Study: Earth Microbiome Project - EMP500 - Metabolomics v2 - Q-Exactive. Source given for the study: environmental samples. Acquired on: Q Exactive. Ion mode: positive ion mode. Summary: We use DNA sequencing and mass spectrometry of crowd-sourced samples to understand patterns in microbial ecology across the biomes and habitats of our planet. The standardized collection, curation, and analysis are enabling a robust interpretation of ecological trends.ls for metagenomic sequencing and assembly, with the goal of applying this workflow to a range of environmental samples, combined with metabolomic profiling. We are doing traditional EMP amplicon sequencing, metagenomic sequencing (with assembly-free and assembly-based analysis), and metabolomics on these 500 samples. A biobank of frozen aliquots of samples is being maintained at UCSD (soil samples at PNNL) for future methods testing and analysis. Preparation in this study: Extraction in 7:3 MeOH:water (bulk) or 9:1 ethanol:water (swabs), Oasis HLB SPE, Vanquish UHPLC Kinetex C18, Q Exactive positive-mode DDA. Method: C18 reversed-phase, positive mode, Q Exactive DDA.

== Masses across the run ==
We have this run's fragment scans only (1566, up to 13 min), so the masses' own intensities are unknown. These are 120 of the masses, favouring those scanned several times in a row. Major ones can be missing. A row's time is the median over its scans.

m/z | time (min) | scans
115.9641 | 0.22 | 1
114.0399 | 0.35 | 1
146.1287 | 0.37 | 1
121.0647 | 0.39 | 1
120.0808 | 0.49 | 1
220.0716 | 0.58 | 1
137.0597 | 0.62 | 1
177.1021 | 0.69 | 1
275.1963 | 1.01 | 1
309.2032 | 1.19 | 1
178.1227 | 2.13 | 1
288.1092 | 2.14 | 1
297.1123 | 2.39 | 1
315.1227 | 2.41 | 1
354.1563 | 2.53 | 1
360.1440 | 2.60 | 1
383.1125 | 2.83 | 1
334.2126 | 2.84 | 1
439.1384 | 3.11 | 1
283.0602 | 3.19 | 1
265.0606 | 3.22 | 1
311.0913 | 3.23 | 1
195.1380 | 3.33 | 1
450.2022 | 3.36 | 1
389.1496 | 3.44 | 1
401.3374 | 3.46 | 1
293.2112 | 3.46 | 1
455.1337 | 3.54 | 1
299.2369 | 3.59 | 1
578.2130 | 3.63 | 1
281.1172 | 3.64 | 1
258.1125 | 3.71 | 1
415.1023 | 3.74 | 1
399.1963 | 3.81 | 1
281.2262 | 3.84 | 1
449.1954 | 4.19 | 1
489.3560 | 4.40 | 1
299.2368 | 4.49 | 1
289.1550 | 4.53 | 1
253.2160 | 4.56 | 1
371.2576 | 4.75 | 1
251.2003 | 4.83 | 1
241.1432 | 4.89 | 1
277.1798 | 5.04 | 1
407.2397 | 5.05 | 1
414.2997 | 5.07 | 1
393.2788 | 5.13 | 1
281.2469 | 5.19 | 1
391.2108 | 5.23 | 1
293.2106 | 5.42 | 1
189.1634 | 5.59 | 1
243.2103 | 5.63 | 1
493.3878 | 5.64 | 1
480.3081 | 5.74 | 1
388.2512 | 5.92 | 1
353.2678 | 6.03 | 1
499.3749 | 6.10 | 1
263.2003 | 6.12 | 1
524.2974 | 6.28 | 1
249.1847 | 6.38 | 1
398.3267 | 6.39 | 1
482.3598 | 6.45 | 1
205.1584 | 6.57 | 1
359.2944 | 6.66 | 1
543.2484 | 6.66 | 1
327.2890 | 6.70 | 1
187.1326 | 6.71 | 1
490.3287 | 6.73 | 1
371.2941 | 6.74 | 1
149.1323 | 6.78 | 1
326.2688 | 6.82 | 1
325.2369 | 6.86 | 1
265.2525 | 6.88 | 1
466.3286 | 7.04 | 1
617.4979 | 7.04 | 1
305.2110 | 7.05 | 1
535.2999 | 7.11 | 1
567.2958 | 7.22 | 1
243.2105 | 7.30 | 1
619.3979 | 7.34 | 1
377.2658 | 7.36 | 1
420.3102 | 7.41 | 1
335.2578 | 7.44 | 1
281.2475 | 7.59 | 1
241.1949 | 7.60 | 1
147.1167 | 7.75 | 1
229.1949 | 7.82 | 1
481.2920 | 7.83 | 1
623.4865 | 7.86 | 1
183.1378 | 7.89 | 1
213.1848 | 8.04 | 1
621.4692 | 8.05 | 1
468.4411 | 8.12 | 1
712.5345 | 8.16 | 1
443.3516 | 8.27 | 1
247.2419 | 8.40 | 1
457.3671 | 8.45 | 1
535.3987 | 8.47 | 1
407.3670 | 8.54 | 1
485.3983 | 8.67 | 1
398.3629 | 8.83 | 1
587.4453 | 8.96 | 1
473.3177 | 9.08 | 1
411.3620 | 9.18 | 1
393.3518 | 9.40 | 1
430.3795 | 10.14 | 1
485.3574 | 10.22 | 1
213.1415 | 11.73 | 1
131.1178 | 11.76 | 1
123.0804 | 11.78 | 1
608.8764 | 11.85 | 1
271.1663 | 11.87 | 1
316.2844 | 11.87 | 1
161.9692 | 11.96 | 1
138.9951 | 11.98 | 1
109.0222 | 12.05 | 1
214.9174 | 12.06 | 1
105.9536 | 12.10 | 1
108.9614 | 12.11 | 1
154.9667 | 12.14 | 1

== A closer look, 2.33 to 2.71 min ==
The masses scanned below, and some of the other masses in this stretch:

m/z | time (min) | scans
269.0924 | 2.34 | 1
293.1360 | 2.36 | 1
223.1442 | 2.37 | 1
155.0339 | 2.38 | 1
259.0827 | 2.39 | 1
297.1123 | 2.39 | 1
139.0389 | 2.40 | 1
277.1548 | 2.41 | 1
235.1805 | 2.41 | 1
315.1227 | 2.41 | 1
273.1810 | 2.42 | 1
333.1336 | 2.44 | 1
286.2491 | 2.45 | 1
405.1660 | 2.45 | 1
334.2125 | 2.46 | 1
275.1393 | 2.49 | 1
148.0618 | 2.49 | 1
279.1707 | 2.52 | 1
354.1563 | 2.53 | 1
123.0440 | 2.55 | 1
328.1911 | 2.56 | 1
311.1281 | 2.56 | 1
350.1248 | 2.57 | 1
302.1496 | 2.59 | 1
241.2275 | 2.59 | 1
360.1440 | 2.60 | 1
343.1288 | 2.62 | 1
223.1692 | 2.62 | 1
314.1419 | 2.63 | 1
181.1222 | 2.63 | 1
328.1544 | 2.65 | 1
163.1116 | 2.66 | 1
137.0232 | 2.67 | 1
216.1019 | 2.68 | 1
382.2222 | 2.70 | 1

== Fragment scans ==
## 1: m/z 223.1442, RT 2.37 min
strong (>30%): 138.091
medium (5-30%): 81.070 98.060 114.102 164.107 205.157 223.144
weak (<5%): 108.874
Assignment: Composition C12H19N2O2+; not identified further.
Fragment ions: 223.144 C12H19N2O2+ precursor | 164.107 C10H14NO+ | 138.091 C8H12NO+ | 98.060 C5H8NO+ | 81.070 C6H9+

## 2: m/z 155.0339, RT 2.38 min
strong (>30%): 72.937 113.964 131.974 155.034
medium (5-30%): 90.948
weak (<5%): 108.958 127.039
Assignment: Ion formula probably C7H7O4+. This ion alone may not settle the call. Much of the strong signal is not assigned to this ion.

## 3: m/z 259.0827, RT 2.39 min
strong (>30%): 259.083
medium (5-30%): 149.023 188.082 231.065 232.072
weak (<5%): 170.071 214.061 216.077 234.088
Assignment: Likely formula C12H10N4O3 ([M+H]+, ion C12H11N4O3+). Class: Pteridines and derivatives.
Fragment ions: 259.083 C12H11N4O3+ precursor | 232.072 C11H10N3O3+ | 216.077 C11H10N3O2+ | 214.061 C11H8N3O2+ | 188.082 C10H10N3O+ | 170.071 C10H8N3+ | 149.023 C8H5O3+
Candidates for C12H10N4O3 [M+H]+, with the chance of each: 8-methoxy-7-methyl-1H-benzo[g]pteridine-2,4-dione, COc1cc2nc3[nH]c(=O)[nH]c(=O)c3nc2cc1C 9% | 11-hydroxylumichrome, Cc1cc2nc3[nH]c(=O)[nH]c(=O)c3nc2cc1CO 7% | not listed 84%

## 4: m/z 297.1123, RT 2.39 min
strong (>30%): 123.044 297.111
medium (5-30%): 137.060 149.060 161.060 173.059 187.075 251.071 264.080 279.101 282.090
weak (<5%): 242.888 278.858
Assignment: Composition C18H17O4+; not identified further.
Fragment ions: 297.111 C18H17O4+ precursor | 279.101 C18H15O3+ | 251.071 C16H11O3+ | 187.075 C12H11O2+ | 173.059 C11H9O2+ | 161.060 C10H9O2+ | 149.060 C9H9O2+ | 137.060 C8H9O2+ | 123.044 C7H7O2+

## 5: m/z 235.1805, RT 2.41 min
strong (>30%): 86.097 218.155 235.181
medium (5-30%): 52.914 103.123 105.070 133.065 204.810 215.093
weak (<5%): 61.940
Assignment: Likely formula C14H22N2O ([M+H]+, ion C14H23N2O+).
Fragment ions: 235.181 C14H23N2O+ precursor | 218.155 C14H20NO+ | 133.065 C9H9O+ | 105.070 C8H9+ | 103.123 C5H15N2+ | 86.097 C5H12N+
Candidates for C14H22N2O [M+H]+, with the chance of each: N-(5-aminopentyl)-3-phenylpropanamide, NCCCCCNC(=O)CCc1ccccc1 (in silico) 13% | N-(5-aminopentyl)-2-(4-methylphenyl)acetamide, Cc1ccc(CC(=O)NCCCCCN)cc1 4% | not listed 83%

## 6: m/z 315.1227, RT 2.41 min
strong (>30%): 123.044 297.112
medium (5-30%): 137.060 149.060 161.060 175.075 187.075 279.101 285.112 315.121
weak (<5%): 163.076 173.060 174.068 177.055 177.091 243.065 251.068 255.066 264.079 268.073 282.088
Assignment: Likely formula C18H18O5 ([M+H]+, ion C18H19O5+).
Fragment ions: 315.121 C18H19O5+ precursor | 297.112 C18H17O4+ | 285.112 C17H17O4+ | 279.101 C18H15O3+ | 187.075 C12H11O2+ | 175.075 C11H11O2+ | 161.060 C10H9O2+ | 149.060 C9H9O2+ | 137.060 C8H9O2+ | 123.044 C7H7O2+

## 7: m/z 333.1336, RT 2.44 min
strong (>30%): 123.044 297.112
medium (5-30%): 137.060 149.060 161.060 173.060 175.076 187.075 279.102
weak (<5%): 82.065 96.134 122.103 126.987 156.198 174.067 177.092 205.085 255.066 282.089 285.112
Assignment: Likely formula C18H20O6 ([M+H]+, ion C18H21O6+).
Fragment ions: 297.112 C18H17O4+ | 285.112 C17H17O4+ | 279.102 C18H15O3+ | 205.085 C12H13O3+ | 187.075 C12H11O2+ | 173.060 C11H9O2+ | 161.060 C10H9O2+ | 149.060 C9H9O2+ | 137.060 C8H9O2+ | 123.044 C7H7O2+

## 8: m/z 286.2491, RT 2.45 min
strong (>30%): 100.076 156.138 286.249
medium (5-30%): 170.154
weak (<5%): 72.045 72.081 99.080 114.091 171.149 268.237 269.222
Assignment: Likely formula C15H31N3O2 ([M+H]+, ion C15H32N3O2+).
Fragment ions: 286.249 C15H32N3O2+ precursor | 170.154 C10H20NO+ | 156.138 C9H18NO+ | 114.091 C6H12NO+ | 100.076 C5H10NO+ | 99.080 C6H11O+
Candidates for C15H31N3O2 [M+H]+, with the chance of each: CCCCCC(=O)NCCCCNCCCNC(C)=O (in silico) 9% | CC(=O)NCCCCNCCCNC(=O)C(C)C(C)C (in silico) 4% | CCCCCC(=O)NCCCNCCCCNC(C)=O (in silico) 4% | CC(=O)NCCCNCCCCNC(=O)C(C)C(C)C (in silico) 3% | not listed 80%

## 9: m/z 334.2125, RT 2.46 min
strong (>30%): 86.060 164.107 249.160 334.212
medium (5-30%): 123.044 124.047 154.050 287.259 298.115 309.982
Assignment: Likely formula C18H27N3O3 ([M+H]+, ion C18H28N3O3+).
Fragment ions: 334.212 C18H28N3O3+ precursor | 249.160 C14H21N2O2+ | 164.107 C10H14NO+ | 154.050 C7H8NO3+ | 123.044 C7H7O2+ | 86.060 C4H8NO+

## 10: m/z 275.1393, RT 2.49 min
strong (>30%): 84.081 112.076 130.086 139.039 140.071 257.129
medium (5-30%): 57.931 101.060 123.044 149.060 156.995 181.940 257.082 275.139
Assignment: Likely formula C15H18N2O3 ([M+H]+, ion C15H19N2O3+).
Fragment ions: 275.139 C15H19N2O3+ precursor | 257.129 C15H17N2O2+ | 149.060 C9H9O2+ | 140.071 C7H10NO2+ | 139.039 C7H7O3+ | 130.086 C6H12NO2+ | 123.044 C7H7O2+ | 112.076 C6H10NO+ | 101.060 C5H9O2+ | 84.081 C5H10N+
Candidates for C15H18N2O3 [M+H]+, with the chance of each: O=C(O)CCCCNCC(=O)c1c[nH]c2ccccc12 (in silico) 10% | not listed 90%

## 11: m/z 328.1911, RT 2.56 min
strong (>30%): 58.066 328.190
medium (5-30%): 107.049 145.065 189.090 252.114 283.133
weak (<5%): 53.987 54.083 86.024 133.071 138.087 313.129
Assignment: [M]+ of C20H26NO3; a weak lead is COc1ccc(CC2c3cc(O)c(OC)cc3CC[N+]2(C)C)cc1 or something close to it.
Fragment ions: 328.190 C20H26NO3+ precursor | 283.133 C18H19O3+ | 252.114 C17H16O2+• | 189.090 C12H13O2+ | 145.065 C10H9O+ | 107.049 C7H7O+ | 86.024 C3H4NO2+ | 58.066 C3H8N+

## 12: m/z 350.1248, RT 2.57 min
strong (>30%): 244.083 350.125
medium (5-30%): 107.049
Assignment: Ion formula probably C18H16N5O3+.
Fragment ions: 350.125 C18H16N5O3+ precursor | 244.083 C11H10N5O2+ | 107.049 C7H7O+
Candidates for C18H15N5O3 [M+H]+, with the chance of each: CC(=O)Nc1nonc1-c1nc2ccccc2n1Cc1ccc(O)cc1 22% | not listed 78%

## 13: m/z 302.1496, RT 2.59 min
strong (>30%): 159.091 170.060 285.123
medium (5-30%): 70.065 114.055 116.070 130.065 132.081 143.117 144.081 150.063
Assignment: C16H19N3O3, [M+H]+: trp-pro or an isomer (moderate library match). NC(Cc1c[nH]c2ccccc12)C(=O)N1CCCC1C(=O)O.
Fragment ions: 285.123 C16H17N2O3+ | 170.060 C11H8NO+ | 159.091 C10H11N2+ | 144.081 C10H10N+ | 132.081 C9H10N+

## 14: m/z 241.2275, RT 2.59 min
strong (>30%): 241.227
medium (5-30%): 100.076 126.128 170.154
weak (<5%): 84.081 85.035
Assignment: Likely formula C14H28N2O ([M+H]+, ion C14H29N2O+).
Fragment ions: 241.227 C14H29N2O+ precursor | 170.154 C10H20NO+ | 126.128 C8H16N+ | 100.076 C5H10NO+ | 84.081 C5H10N+

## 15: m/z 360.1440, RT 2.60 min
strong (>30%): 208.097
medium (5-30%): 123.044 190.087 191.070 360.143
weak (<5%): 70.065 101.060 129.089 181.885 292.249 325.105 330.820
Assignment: Likely formula C19H21NO6 ([M+H]+, ion C19H22NO6+).
Fragment ions: 360.143 C19H22NO6+ precursor | 208.097 C11H14NO3+ | 191.070 C11H11O3+ | 190.087 C11H12NO2+ | 123.044 C7H7O2+ | 70.065 C4H8N+
Candidates for C19H21NO6 [M+H]+, with the chance of each: Oc1ccc(C2Oc3cc(O)c(C4CCCN4)c(O)c3CC2O)cc1O (in silico) 12% | Oc1ccc(C2Oc3c(c(O)cc(O)c3C3CCCN3)CC2O)cc1O (in silico) 3% | not listed 85%

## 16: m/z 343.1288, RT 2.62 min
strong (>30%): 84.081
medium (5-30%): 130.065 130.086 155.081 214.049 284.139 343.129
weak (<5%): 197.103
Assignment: Best formula C18H18N2O5 as [M+H]+; not identified further.
Fragment ions: 343.129 C18H19N2O5+ precursor | 214.049 C12H8NO3+ | 155.081 C7H11N2O2+ | 130.086 C6H12NO2+ | 130.065 C9H8N+ | 84.081 C5H10N+

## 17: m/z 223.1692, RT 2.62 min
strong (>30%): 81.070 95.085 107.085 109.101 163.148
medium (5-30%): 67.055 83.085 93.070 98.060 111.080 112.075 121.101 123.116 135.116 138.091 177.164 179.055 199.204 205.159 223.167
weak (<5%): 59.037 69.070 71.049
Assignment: Composition C14H23O2+; not identified further.
Fragment ions: 223.167 C14H23O2+ precursor | 205.159 C14H21O+ | 177.164 C13H21+ | 163.148 C12H19+ | 111.080 C7H11O+ | 109.101 C8H13+ | 107.085 C8H11+ | 95.085 C7H11+ | 93.070 C7H9+ | 83.085 C6H11+ | 81.070 C6H9+ | 71.049 C4H7O+ | 69.070 C5H9+ | 67.055 C5H7+

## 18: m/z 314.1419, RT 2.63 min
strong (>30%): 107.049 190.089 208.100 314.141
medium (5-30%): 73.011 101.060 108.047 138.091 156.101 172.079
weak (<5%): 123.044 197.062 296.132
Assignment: Likely formula C15H23NO4S ([M+H]+, ion C15H24NO4S+).
Fragment ions: 314.141 C15H24NO4S+ precursor | 208.100 C8H18NO3S+ | 190.089 C8H16NO2S+ | 172.079 C8H14NOS+ | 156.101 C8H14NO2+ | 138.091 C8H12NO+ | 108.047 C3H10NOS+ | 107.049 C7H7O+ | 101.060 C5H9O2+ | 73.011 C3H5S+

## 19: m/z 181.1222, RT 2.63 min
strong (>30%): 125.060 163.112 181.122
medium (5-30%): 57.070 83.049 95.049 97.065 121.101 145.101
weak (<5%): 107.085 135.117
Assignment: Likely formula C11H16O2 ([M+H]+, ion C11H17O2+).
Fragment ions: 181.122 C11H17O2+ precursor | 163.112 C11H15O+ | 145.101 C11H13+ | 125.060 C7H9O2+ | 107.085 C8H11+ | 97.065 C6H9O+ | 95.049 C6H7O+ | 83.049 C5H7O+ | 57.070 C4H9+
Candidates for C11H16O2 [M+H]+, with the chance of each: 3-methyl-1-(7-oxabicyclo[2.2.1]heptan-2-yl)but-2-en-1-one, CC(C)=CC(=O)C1CC2CCC1O2 9% | 2,2-dimethyl-5,6,7,8-tetrahydro-3H-chromen-4-one, CC1(C)CC(=O)C2=C(CCCC2)O1 6% | CC(C)=CC(=O)CC1CCCC1=O (in silico) 3% | not listed 82%

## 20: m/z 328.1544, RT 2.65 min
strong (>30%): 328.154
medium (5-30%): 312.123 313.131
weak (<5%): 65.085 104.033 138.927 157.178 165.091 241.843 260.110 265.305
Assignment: Composition C19H22NO4+; not identified further.
Fragment ions: 328.154 C19H22NO4+ precursor | 313.131 C18H19NO4+• | 312.123 C18H18NO4+ | 165.091 C10H13O2+ | 104.033 C3H6NO3+
Candidates for C19H21NO4 [M+H]+, with the chance of each: COc1cc2c(cc1OC)C1CC(=O)C3=C(CCCC3=O)N1CC2 7% | COc1ccc(C2=NCCc3cc(OC)c(OC)cc32)cc1OC 7% | COc1cc2c(cc1OC)C1CCc3cc(O)c(O)cc3N1CC2 (in silico) 6% | not listed 80%

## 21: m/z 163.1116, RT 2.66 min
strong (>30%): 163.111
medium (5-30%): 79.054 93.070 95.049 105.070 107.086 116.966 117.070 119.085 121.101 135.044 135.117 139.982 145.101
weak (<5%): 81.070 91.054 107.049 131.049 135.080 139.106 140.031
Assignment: Composition C11H15O+; not identified further.
Fragment ions: 163.111 C11H15O+ precursor | 145.101 C11H13+ | 135.080 C9H11O+ | 119.085 C9H11+ | 117.070 C9H9+ | 107.086 C8H11+ | 107.049 C7H7O+ | 105.070 C8H9+ | 95.049 C6H7O+ | 93.070 C7H9+ | 91.054 C7H7+ | 81.070 C6H9+ | 79.054 C6H7+

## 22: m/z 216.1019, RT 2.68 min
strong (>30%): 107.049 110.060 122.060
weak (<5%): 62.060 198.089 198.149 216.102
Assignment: Likely formula C13H13NO2 ([M+H]+, ion C13H14NO2+).
Fragment ions: 216.102 C13H14NO2+ precursor | 122.060 C7H8NO+ | 110.060 C6H8NO+ | 107.049 C7H7O+

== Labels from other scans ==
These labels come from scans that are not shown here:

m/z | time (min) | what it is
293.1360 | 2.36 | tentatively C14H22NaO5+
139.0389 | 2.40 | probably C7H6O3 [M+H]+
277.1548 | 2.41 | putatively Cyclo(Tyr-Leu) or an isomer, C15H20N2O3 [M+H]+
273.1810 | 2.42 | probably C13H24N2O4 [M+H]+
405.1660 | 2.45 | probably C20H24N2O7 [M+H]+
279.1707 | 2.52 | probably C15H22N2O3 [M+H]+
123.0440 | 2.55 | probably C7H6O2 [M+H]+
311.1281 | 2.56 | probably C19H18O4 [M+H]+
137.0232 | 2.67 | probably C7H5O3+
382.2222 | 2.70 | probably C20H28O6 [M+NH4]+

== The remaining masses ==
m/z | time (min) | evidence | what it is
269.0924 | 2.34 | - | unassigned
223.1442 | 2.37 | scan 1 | C12H19N2O2+
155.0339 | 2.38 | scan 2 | tentatively C7H7O4+ (the spectrum may be mixed)
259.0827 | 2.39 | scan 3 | probably C12H10N4O3 [M+H]+
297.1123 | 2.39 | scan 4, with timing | probably [M+H-2H2O]+ of the molecule that gives 333.1336 (C18H20O6)
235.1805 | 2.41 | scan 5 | probably C14H22N2O [M+H]+
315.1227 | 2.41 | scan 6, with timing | probably [M+H-H2O]+ of the molecule that gives 333.1336 (C18H20O6)
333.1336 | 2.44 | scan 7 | probably C18H20O6 [M+H]+
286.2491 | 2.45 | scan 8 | probably C15H31N3O2 [M+H]+
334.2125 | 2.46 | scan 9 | probably C18H27N3O3 [M+H]+
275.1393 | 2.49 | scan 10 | probably C15H18N2O3 [M+H]+
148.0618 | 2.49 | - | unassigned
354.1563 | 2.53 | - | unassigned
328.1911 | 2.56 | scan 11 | tentatively COc1ccc(CC2c3cc(O)c(OC)cc3CC[N+]2(C)C)cc1 or an isomer, C20H26NO3 [M]+
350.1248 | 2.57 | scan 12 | tentatively C18H16N5O3+
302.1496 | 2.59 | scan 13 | tentatively trp-pro or an isomer, C16H19N3O3 [M+H]+
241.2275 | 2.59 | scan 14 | probably C14H28N2O [M+H]+
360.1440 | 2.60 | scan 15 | probably C19H21NO6 [M+H]+
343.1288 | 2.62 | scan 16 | probably C18H18N2O5 [M+H]+
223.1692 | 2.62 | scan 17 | C14H23O2+
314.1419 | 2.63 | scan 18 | probably C15H23NO4S [M+H]+
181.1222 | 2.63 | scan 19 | probably C11H16O2 [M+H]+
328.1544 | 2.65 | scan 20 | C19H22NO4+
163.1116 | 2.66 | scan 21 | C11H15O+
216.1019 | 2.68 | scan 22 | probably C13H13NO2 [M+H]+

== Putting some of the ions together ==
- At 2.44 min, 3 masses probably come from one molecule, C18H20O6: 333.1336 [M+H]+, 315.1227 [M+H-H2O]+ and 297.1123 [M+H-2H2O]+.